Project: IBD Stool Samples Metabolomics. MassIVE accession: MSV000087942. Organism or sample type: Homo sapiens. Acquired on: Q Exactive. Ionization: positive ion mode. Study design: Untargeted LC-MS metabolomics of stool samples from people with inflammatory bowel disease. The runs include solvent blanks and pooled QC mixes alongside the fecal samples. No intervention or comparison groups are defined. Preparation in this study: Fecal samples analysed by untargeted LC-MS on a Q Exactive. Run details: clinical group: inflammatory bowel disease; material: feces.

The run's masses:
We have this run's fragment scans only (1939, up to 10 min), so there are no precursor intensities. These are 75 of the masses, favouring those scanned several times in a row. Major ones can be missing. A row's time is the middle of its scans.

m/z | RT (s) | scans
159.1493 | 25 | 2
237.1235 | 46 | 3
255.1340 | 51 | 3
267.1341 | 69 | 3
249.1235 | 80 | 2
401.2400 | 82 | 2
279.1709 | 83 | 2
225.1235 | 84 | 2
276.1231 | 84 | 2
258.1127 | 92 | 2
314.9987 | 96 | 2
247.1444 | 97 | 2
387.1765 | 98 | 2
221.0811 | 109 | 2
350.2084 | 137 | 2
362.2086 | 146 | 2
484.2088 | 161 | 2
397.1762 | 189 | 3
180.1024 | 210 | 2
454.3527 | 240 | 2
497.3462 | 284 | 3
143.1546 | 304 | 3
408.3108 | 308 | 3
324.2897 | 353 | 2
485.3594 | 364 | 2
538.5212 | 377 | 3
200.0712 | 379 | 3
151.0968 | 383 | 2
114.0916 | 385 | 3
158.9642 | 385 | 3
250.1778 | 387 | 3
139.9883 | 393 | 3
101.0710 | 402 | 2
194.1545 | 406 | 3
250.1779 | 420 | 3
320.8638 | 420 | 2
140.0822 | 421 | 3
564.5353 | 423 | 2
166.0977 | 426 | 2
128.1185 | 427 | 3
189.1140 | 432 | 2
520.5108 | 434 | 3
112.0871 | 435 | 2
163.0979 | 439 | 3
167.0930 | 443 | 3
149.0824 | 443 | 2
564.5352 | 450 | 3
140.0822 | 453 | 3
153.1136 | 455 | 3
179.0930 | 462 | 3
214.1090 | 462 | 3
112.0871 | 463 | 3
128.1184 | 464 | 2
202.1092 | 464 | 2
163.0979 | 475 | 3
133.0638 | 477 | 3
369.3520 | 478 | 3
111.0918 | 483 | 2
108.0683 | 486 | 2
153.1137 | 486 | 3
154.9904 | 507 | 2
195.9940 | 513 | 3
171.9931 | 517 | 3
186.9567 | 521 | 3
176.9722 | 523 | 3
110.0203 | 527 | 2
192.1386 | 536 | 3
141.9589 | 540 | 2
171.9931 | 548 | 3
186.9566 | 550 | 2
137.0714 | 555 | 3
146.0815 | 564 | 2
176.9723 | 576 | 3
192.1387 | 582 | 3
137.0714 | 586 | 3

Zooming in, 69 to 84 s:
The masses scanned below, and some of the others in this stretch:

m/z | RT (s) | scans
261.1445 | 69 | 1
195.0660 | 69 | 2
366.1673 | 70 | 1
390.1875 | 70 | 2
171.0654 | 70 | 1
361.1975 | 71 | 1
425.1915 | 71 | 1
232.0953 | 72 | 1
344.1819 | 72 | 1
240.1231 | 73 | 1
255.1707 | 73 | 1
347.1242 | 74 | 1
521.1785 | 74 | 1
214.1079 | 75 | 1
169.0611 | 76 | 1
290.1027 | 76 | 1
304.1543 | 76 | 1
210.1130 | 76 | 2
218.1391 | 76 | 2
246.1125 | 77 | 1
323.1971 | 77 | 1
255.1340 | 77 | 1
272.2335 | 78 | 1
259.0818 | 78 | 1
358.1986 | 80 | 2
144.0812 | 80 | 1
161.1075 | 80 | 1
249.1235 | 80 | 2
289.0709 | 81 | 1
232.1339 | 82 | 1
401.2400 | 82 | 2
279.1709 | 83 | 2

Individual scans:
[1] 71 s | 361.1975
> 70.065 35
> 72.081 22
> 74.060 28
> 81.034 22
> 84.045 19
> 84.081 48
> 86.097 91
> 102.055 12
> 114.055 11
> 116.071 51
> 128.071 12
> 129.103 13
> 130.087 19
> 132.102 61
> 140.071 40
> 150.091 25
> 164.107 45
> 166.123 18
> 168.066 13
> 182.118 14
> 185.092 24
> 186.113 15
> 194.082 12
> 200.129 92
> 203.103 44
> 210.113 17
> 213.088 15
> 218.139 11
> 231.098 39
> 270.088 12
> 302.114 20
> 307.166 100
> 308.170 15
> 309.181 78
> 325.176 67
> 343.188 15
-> Ion C16H29N2O7+, likely [M+H]+ of C16H28N2O7; structure open. Estimated probability 0.79.
Fragment ions:
70.065 C4H8N+
72.081 C4H10N+
74.060 C3H8NO+
81.034 C5H5O+
84.045 C4H6NO+
84.081 C5H10N+
86.097 C5H12N+
102.055 C4H8NO2+
114.055 C5H8NO2+
116.071 C5H10NO2+
128.071 C6H10NO2+
129.103 C6H13N2O+
130.087 C6H12NO2+
132.102 C6H14NO2+
140.071 C7H10NO2+
150.091 C9H12NO+
164.107 C10H14NO+
166.123 C10H16NO+
168.066 C8H10NO3+
182.118 C10H16NO2+
185.092 C8H13N2O3+
186.113 C9H16NO3+
194.082 C10H12NO3+
200.129 C10H18NO3+
203.103 C8H15N2O4+
210.113 C11H16NO3+
213.088 C9H13N2O4+
218.139 C10H20NO4+
231.098 C9H15N2O5+
307.166 C16H23N2O4+
325.176 C16H25N2O5+
343.188 C16H27N2O6+

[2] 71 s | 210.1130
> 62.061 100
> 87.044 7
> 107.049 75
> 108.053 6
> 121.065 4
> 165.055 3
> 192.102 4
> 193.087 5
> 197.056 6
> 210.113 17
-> Ion formula C11H16NO3+; adduct and structure open. Estimated probability 1.00.
Fragment ions:
62.061 C2H8NO+
87.044 C4H7O2+
107.049 C7H7O+
192.102 C11H14NO2+
193.087 C11H13O3+
210.113 C11H16NO3+ (precursor)

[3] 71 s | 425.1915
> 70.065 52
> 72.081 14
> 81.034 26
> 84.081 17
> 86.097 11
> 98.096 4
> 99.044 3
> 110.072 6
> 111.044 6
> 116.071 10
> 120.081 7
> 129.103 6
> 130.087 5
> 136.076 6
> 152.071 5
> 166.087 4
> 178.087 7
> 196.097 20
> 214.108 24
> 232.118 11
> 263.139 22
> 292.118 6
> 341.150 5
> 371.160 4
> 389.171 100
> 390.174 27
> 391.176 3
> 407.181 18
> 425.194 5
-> Ion C20H29N2O8+, likely [M+H]+ of C20H28N2O8; structure open. Estimated probability 0.97. Class: Carboxylic acids and derivatives.
Fragment ions:
70.065 C4H8N+
72.081 C4H10N+
81.034 C5H5O+
84.081 C5H10N+
86.097 C5H12N+
111.044 C6H7O2+
116.071 C5H10NO2+
120.081 C8H10N+
129.103 C6H13N2O+
130.087 C6H12NO2+
136.076 C8H10NO+
152.071 C8H10NO2+
178.087 C10H12NO2+
196.097 C10H14NO3+
214.108 C10H16NO4+
232.118 C10H18NO5+
263.139 C14H19N2O3+
292.118 C15H18NO5+
341.150 C19H21N2O4+
371.160 C20H23N2O5+
389.171 C20H25N2O6+
407.181 C20H27N2O7+
425.194 C20H29N2O8+ (precursor)
Candidates for C20H28N2O8 [M+H]+, with the chance of each:
O=C(O)C(Cc1ccccc1)NC(=O)C1CCCN1CC(=O)C(O)C(O)C(O)CO (in silico) 0.10
O=C(O)C(Cc1ccccc1)NC(=O)C1CCCN1CC1(O)OC(CO)C(O)C1O (in silico) 0.09
something else 0.81

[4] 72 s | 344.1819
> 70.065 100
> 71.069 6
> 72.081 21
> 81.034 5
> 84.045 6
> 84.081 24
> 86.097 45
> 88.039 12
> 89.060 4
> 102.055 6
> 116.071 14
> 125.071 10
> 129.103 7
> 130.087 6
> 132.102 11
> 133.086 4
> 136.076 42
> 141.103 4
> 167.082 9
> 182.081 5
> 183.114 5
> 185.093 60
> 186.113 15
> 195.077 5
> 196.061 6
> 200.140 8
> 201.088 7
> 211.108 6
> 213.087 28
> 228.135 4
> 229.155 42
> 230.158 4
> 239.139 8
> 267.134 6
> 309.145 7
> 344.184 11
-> [M+H]+ of C15H25N3O6; a weak lead is Asp-Pro-Ile, CCC(C)C(NC(=O)C1CCCN1C(=O)C(N)CC(=O)O)C(=O)O or something close to it. Estimated probability 0.52.
Fragment ions:
70.065 C4H8N+
72.081 C4H10N+
81.034 C5H5O+
84.045 C4H6NO+
84.081 C5H10N+
86.097 C5H12N+
88.039 C3H6NO2+
89.060 C4H9O2+
102.055 C4H8NO2+
116.071 C5H10NO2+
125.071 C6H9N2O+
129.103 C6H13N2O+
130.087 C6H12NO2+
132.102 C6H14NO2+
133.086 C6H13O3+
136.076 C8H10NO+
141.103 C7H13N2O+
167.082 C8H11N2O2+
182.081 C9H12NO3+
183.114 C9H15N2O2+
185.093 C8H13N2O3+
186.113 C9H16NO3+
195.077 C9H11N2O3+
196.061 C9H10NO4+
200.140 C9H18N3O2+
201.088 C8H13N2O4+
211.108 C10H15N2O3+
213.087 C9H13N2O4+
228.135 C10H18N3O3+
229.155 C11H21N2O3+
239.139 C12H19N2O3+
267.134 C13H19N2O4+
309.145 C15H21N2O5+
344.184 C15H26N3O6+ (precursor)
Candidates for C15H25N3O6 [M+H]+, with the chance of each:
Asp-Pro-Ile, CCC(C)C(NC(=O)C1CCCN1C(=O)C(N)CC(=O)O)C(=O)O 0.24
Asp-Pro-Leu, CC(C)CC(NC(=O)C1CCCN1C(=O)C(N)CC(=O)O)C(=O)O 0.16
something else 0.60

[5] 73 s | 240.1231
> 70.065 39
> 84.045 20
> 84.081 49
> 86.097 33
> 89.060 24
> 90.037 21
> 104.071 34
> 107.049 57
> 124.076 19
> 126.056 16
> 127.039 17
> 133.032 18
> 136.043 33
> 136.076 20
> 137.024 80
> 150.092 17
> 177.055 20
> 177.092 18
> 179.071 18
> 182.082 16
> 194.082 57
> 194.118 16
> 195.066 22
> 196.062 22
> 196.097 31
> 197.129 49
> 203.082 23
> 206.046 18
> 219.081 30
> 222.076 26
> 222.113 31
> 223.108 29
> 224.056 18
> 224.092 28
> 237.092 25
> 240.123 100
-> Ion formula C12H18NO4+; adduct and structure open. Estimated probability 0.94.
Fragment ions:
70.065 C4H8N+
84.045 C4H6NO+
84.081 C5H10N+
86.097 C5H12N+
89.060 C4H9O2+
104.071 C4H10NO2+
107.049 C7H7O+
124.076 C7H10NO+
126.056 C6H8NO2+
127.039 C6H7O3+
136.076 C8H10NO+
137.024 C7H5O3+
150.092 C9H12NO+
177.055 C10H9O3+
177.092 C11H13O2+
179.071 C10H11O3+
182.082 C9H12NO3+
194.082 C10H12NO3+
194.118 C11H16NO2+
195.066 C10H11O4+
196.062 C9H10NO4+
196.097 C10H14NO3+
222.113 C12H16NO3+
224.092 C11H14NO4+
240.123 C12H18NO4+ (precursor)

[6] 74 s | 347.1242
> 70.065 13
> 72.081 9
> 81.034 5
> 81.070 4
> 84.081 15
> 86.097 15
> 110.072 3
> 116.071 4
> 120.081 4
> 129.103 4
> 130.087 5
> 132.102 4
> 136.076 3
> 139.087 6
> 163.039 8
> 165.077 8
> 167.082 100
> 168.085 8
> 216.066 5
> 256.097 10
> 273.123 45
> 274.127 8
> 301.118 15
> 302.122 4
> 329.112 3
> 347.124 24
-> Ion formula C17H19N2O6+; adduct and structure open. Estimated probability 0.98.
Fragment ions:
70.065 C4H8N+
72.081 C4H10N+
81.034 C5H5O+
84.081 C5H10N+
86.097 C5H12N+
120.081 C8H10N+
130.087 C6H12NO2+
139.087 C7H11N2O+
163.039 C9H7O3+
167.082 C8H11N2O2+
216.066 C12H10NO3+
256.097 C15H14NO3+
273.123 C15H17N2O3+
301.118 C16H17N2O4+
347.124 C17H19N2O6+ (precursor)

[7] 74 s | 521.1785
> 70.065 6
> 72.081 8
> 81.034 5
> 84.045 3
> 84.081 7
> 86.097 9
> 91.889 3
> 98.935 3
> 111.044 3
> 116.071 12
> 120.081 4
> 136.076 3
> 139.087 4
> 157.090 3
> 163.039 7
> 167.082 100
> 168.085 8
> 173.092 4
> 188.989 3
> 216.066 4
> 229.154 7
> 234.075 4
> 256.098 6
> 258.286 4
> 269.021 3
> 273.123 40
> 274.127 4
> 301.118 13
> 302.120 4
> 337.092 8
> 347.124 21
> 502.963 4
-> By mass alone: 167.082 C8H11N2O2+, 116.071 C5H10NO2+, 86.097 C5H12N+, 84.081 C5H10N+, 81.034 C5H5O+, 72.081 C4H10N+, 70.065 C4H8N+. No formula scored well. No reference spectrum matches.

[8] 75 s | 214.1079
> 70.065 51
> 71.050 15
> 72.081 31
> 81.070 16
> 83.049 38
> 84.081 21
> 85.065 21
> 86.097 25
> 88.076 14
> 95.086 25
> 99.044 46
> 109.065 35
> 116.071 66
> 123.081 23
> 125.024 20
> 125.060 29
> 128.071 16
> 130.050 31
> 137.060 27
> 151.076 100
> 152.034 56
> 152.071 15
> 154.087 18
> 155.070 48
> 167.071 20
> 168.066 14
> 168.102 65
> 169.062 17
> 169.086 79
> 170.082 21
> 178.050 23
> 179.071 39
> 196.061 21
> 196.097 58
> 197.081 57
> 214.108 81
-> Ion formula C10H16NO4+; adduct and structure open. Estimated probability 1.00.
Fragment ions:
70.065 C4H8N+
71.050 C4H7O+
72.081 C4H10N+
81.070 C6H9+
83.049 C5H7O+
84.081 C5H10N+
85.065 C5H9O+
86.097 C5H12N+
88.076 C4H10NO+
95.086 C7H11+
99.044 C5H7O2+
109.065 C7H9O+
116.071 C5H10NO2+
123.081 C8H11O+
125.024 C6H5O3+
125.060 C7H9O2+
128.071 C6H10NO2+
130.050 C5H8NO3+
137.060 C8H9O2+
151.076 C9H11O2+
152.034 C7H6NO3+
152.071 C8H10NO2+
154.087 C8H12NO2+
155.070 C8H11O3+
167.071 C9H11O3+
168.066 C8H10NO3+
168.102 C9H14NO2+
169.086 C9H13O3+
170.082 C8H12NO3+
179.071 C10H11O3+
196.097 C10H14NO3+
197.081 C10H13O4+
214.108 C10H16NO4+ (precursor)

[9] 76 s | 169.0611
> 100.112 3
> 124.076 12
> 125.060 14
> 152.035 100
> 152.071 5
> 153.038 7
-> Ion C7H9N2O3+, likely [M+H]+ of C7H8N2O3; structure open. Estimated probability 0.71.
Fragment ions:
152.035 C7H6NO3+

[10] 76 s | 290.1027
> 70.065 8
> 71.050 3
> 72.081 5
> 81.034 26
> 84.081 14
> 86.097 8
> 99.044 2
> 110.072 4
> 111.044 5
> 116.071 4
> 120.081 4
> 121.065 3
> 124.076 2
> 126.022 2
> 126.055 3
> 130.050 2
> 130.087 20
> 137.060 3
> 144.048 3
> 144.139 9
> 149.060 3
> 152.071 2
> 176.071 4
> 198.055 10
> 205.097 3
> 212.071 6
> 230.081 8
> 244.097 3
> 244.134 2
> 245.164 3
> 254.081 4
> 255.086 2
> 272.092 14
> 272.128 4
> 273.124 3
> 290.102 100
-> Ion formula C15H16NO5+; adduct and structure open. Estimated probability 0.99.
Fragment ions:
70.065 C4H8N+
71.050 C4H7O+
72.081 C4H10N+
81.034 C5H5O+
84.081 C5H10N+
99.044 C5H7O2+
111.044 C6H7O2+
116.071 C5H10NO2+
120.081 C8H10N+
121.065 C8H9O+
124.076 C7H10NO+
126.055 C6H8NO2+
130.050 C5H8NO3+
137.060 C8H9O2+
149.060 C9H9O2+
152.071 C8H10NO2+
176.071 C10H10NO2+
198.055 C12H8NO2+
212.071 C13H10NO2+
230.081 C13H12NO3+
244.097 C14H14NO3+
254.081 C15H12NO3+
272.092 C15H14NO4+
290.102 C15H16NO5+ (precursor)

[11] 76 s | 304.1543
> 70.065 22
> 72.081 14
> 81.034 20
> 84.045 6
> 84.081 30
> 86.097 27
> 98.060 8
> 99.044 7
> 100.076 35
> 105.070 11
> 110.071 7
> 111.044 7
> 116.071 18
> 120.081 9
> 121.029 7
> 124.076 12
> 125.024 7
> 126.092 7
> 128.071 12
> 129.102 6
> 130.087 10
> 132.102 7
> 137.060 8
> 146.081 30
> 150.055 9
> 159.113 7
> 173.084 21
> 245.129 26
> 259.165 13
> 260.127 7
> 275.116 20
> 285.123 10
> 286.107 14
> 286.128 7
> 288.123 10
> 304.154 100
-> Ion formula probably C17H22NO4+. Estimated probability 0.76.
Fragment ions:
70.065 C4H8N+
72.081 C4H10N+
81.034 C5H5O+
84.045 C4H6NO+
84.081 C5H10N+
86.097 C5H12N+
98.060 C5H8NO+
99.044 C5H7O2+
100.076 C5H10NO+
105.070 C8H9+
111.044 C6H7O2+
116.071 C5H10NO2+
120.081 C8H10N+
121.029 C7H5O2+
124.076 C7H10NO+
125.024 C6H5O3+
126.092 C7H12NO+
128.071 C6H10NO2+
130.087 C6H12NO2+
132.102 C6H14NO2+
137.060 C8H9O2+
146.081 C6H12NO3+
150.055 C8H8NO2+
173.084 C11H11NO+•
275.116 C15H17NO4+•
288.123 C16H18NO4+
304.154 C17H22NO4+ (precursor)

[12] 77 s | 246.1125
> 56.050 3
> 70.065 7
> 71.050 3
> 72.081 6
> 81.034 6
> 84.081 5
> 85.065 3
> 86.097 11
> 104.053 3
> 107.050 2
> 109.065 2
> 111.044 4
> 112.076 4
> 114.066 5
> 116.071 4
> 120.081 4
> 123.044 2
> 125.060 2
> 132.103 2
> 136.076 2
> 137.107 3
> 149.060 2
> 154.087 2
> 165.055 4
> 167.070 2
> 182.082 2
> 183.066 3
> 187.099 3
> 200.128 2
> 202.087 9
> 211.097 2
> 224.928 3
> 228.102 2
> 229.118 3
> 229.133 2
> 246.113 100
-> Ion formula probably C14H16NO3+. Estimated probability 0.90.
Fragment ions:
56.050 C3H6N+
70.065 C4H8N+
71.050 C4H7O+
72.081 C4H10N+
81.034 C5H5O+
84.081 C5H10N+
85.065 C5H9O+
107.050 C7H7O+
109.065 C7H9O+
111.044 C6H7O2+
112.076 C6H10NO+
116.071 C5H10NO2+
120.081 C8H10N+
123.044 C7H7O2+
125.060 C7H9O2+
136.076 C8H10NO+
149.060 C9H9O2+
154.087 C8H12NO2+
165.055 C9H9O3+
167.070 C9H11O3+
182.082 C9H12NO3+
187.099 C12H13NO+•
202.087 C12H12NO2+
228.102 C14H14NO2+
246.113 C14H16NO3+ (precursor)

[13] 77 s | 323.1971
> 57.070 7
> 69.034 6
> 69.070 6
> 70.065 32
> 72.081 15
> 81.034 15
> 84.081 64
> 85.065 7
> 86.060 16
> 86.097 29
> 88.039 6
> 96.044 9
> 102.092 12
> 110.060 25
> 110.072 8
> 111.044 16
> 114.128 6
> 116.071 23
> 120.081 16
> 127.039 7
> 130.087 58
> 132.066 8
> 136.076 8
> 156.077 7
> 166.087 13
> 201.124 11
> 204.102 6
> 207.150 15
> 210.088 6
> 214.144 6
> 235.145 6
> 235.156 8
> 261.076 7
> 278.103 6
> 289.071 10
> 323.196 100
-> Ranked ion formulas (unconfirmed): C17H27N2O4+ 0.68. If C17H27N2O4+: assigned ions: 235.145 C13H19N2O2+, 214.144 C11H20NO3+, 207.150 C12H19N2O+, 204.102 C12H14NO2+, 201.124 C9H17N2O3+, 166.087 C9H12NO2+, 136.076 C8H10NO+, 132.066 C5H10NO3+, 130.087 C6H12NO2+, 127.039 C6H7O3+, 120.081 C8H10N+, 116.071 C5H10NO2+, 114.128 C7H16N+, 111.044 C6H7O2+, 110.060 C6H8NO+, 102.092 C5H12NO+, 96.044 C5H6NO+, 88.039 C3H6NO2+, 86.097 C5H12N+, 86.060 C4H8NO+, 85.065 C5H9O+, 84.081 C5H10N+, 81.034 C5H5O+, 72.081 C4H10N+, 70.065 C4H8N+, 69.070 C5H9+, 69.034 C4H5O+, 57.070 C4H9+. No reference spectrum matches.

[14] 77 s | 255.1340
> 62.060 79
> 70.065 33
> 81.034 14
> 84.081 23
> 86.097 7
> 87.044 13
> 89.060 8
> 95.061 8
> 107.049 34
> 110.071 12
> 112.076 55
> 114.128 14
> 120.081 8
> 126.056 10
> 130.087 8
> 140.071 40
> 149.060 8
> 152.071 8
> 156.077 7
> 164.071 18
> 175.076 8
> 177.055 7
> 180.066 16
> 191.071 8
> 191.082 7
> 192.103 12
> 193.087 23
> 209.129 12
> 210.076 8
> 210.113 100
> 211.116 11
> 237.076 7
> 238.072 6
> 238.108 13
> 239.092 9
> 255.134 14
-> Ion formula probably C12H19N2O4+. Estimated probability 0.89.
Fragment ions:
62.060 C2H8NO+
70.065 C4H8N+
81.034 C5H5O+
84.081 C5H10N+
86.097 C5H12N+
87.044 C4H7O2+
89.060 C4H9O2+
95.061 C5H7N2+
107.049 C7H7O+
112.076 C6H10NO+
114.128 C7H16N+
120.081 C8H10N+
126.056 C6H8NO2+
130.087 C6H12NO2+
140.071 C7H10NO2+
149.060 C9H9O2+
152.071 C8H10NO2+
164.071 C9H10NO2+
175.076 C11H11O2+
177.055 C10H9O3+
180.066 C9H10NO3+
191.071 C11H11O3+
191.082 C10H11N2O2+
192.103 C11H14NO2+
193.087 C11H13O3+
209.129 C11H17N2O2+
210.076 C10H12NO4+
210.113 C11H16NO3+
238.108 C12H16NO4+
255.134 C12H19N2O4+ (precursor)

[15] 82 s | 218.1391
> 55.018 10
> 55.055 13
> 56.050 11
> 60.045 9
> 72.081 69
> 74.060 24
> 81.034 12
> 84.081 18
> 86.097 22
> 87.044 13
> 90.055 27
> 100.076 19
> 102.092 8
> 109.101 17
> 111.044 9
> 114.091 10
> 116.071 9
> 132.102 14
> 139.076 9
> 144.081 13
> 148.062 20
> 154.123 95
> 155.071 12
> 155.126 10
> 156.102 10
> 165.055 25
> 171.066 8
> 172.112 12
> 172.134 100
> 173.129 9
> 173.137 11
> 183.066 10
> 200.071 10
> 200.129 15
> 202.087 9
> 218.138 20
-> Ion formula C10H20NO4+; adduct and structure open. Estimated probability 1.00. Class: Carboxylic acids and derivatives.
Fragment ions:
55.018 C3H3O+
55.055 C4H7+
56.050 C3H6N+
60.045 C2H6NO+
72.081 C4H10N+
74.060 C3H8NO+
81.034 C5H5O+
84.081 C5H10N+
86.097 C5H12N+
87.044 C4H7O2+
90.055 C3H8NO2+
100.076 C5H10NO+
102.092 C5H12NO+
109.101 C8H13+
111.044 C6H7O2+
114.091 C6H12NO+
116.071 C5H10NO2+
132.102 C6H14NO2+
139.076 C8H11O2+
154.123 C9H16NO+
155.071 C8H11O3+
156.102 C8H14NO2+
172.134 C9H18NO2+
200.129 C10H18NO3+
218.138 C10H20NO4+ (precursor)

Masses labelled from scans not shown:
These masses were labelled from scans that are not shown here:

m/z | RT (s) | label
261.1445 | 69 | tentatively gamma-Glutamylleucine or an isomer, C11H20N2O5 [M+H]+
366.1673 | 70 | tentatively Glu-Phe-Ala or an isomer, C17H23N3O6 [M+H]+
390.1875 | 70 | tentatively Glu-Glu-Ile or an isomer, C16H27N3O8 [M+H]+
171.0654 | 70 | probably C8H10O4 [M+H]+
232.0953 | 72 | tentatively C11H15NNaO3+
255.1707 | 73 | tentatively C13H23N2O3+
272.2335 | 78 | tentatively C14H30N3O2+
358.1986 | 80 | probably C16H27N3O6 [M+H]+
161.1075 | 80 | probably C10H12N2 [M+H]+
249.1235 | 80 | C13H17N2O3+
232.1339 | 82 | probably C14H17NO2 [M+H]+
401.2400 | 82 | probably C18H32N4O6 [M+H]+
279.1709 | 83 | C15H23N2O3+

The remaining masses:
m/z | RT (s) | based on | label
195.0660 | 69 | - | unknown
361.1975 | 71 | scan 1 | probably C16H28N2O7 [M+H]+
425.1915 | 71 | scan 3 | probably C20H28N2O8 [M+H]+
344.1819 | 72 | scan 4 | tentatively Asp-Pro-Ile or an isomer, C15H25N3O6 [M+H]+
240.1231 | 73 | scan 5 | C12H18NO4+
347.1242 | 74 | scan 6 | C17H19N2O6+
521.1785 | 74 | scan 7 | unknown
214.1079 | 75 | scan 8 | C10H16NO4+
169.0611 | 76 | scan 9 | probably C7H8N2O3 [M+H]+
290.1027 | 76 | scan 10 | C15H16NO5+
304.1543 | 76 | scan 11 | tentatively C17H22NO4+
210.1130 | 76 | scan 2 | C11H16NO3+
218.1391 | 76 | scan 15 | C10H20NO4+
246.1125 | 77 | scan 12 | tentatively C14H16NO3+
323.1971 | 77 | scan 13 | unknown
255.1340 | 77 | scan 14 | tentatively C12H19N2O4+
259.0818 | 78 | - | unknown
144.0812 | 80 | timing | probably [M+H-NH3]+ of the molecule that gives 161.1075 (C10H12N2)
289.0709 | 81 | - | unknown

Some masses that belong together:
- At 80 s, 2 masses probably come from one molecule, C10H12N2: 161.1075 [M+H]+ and 144.0812 [M+H-NH3]+.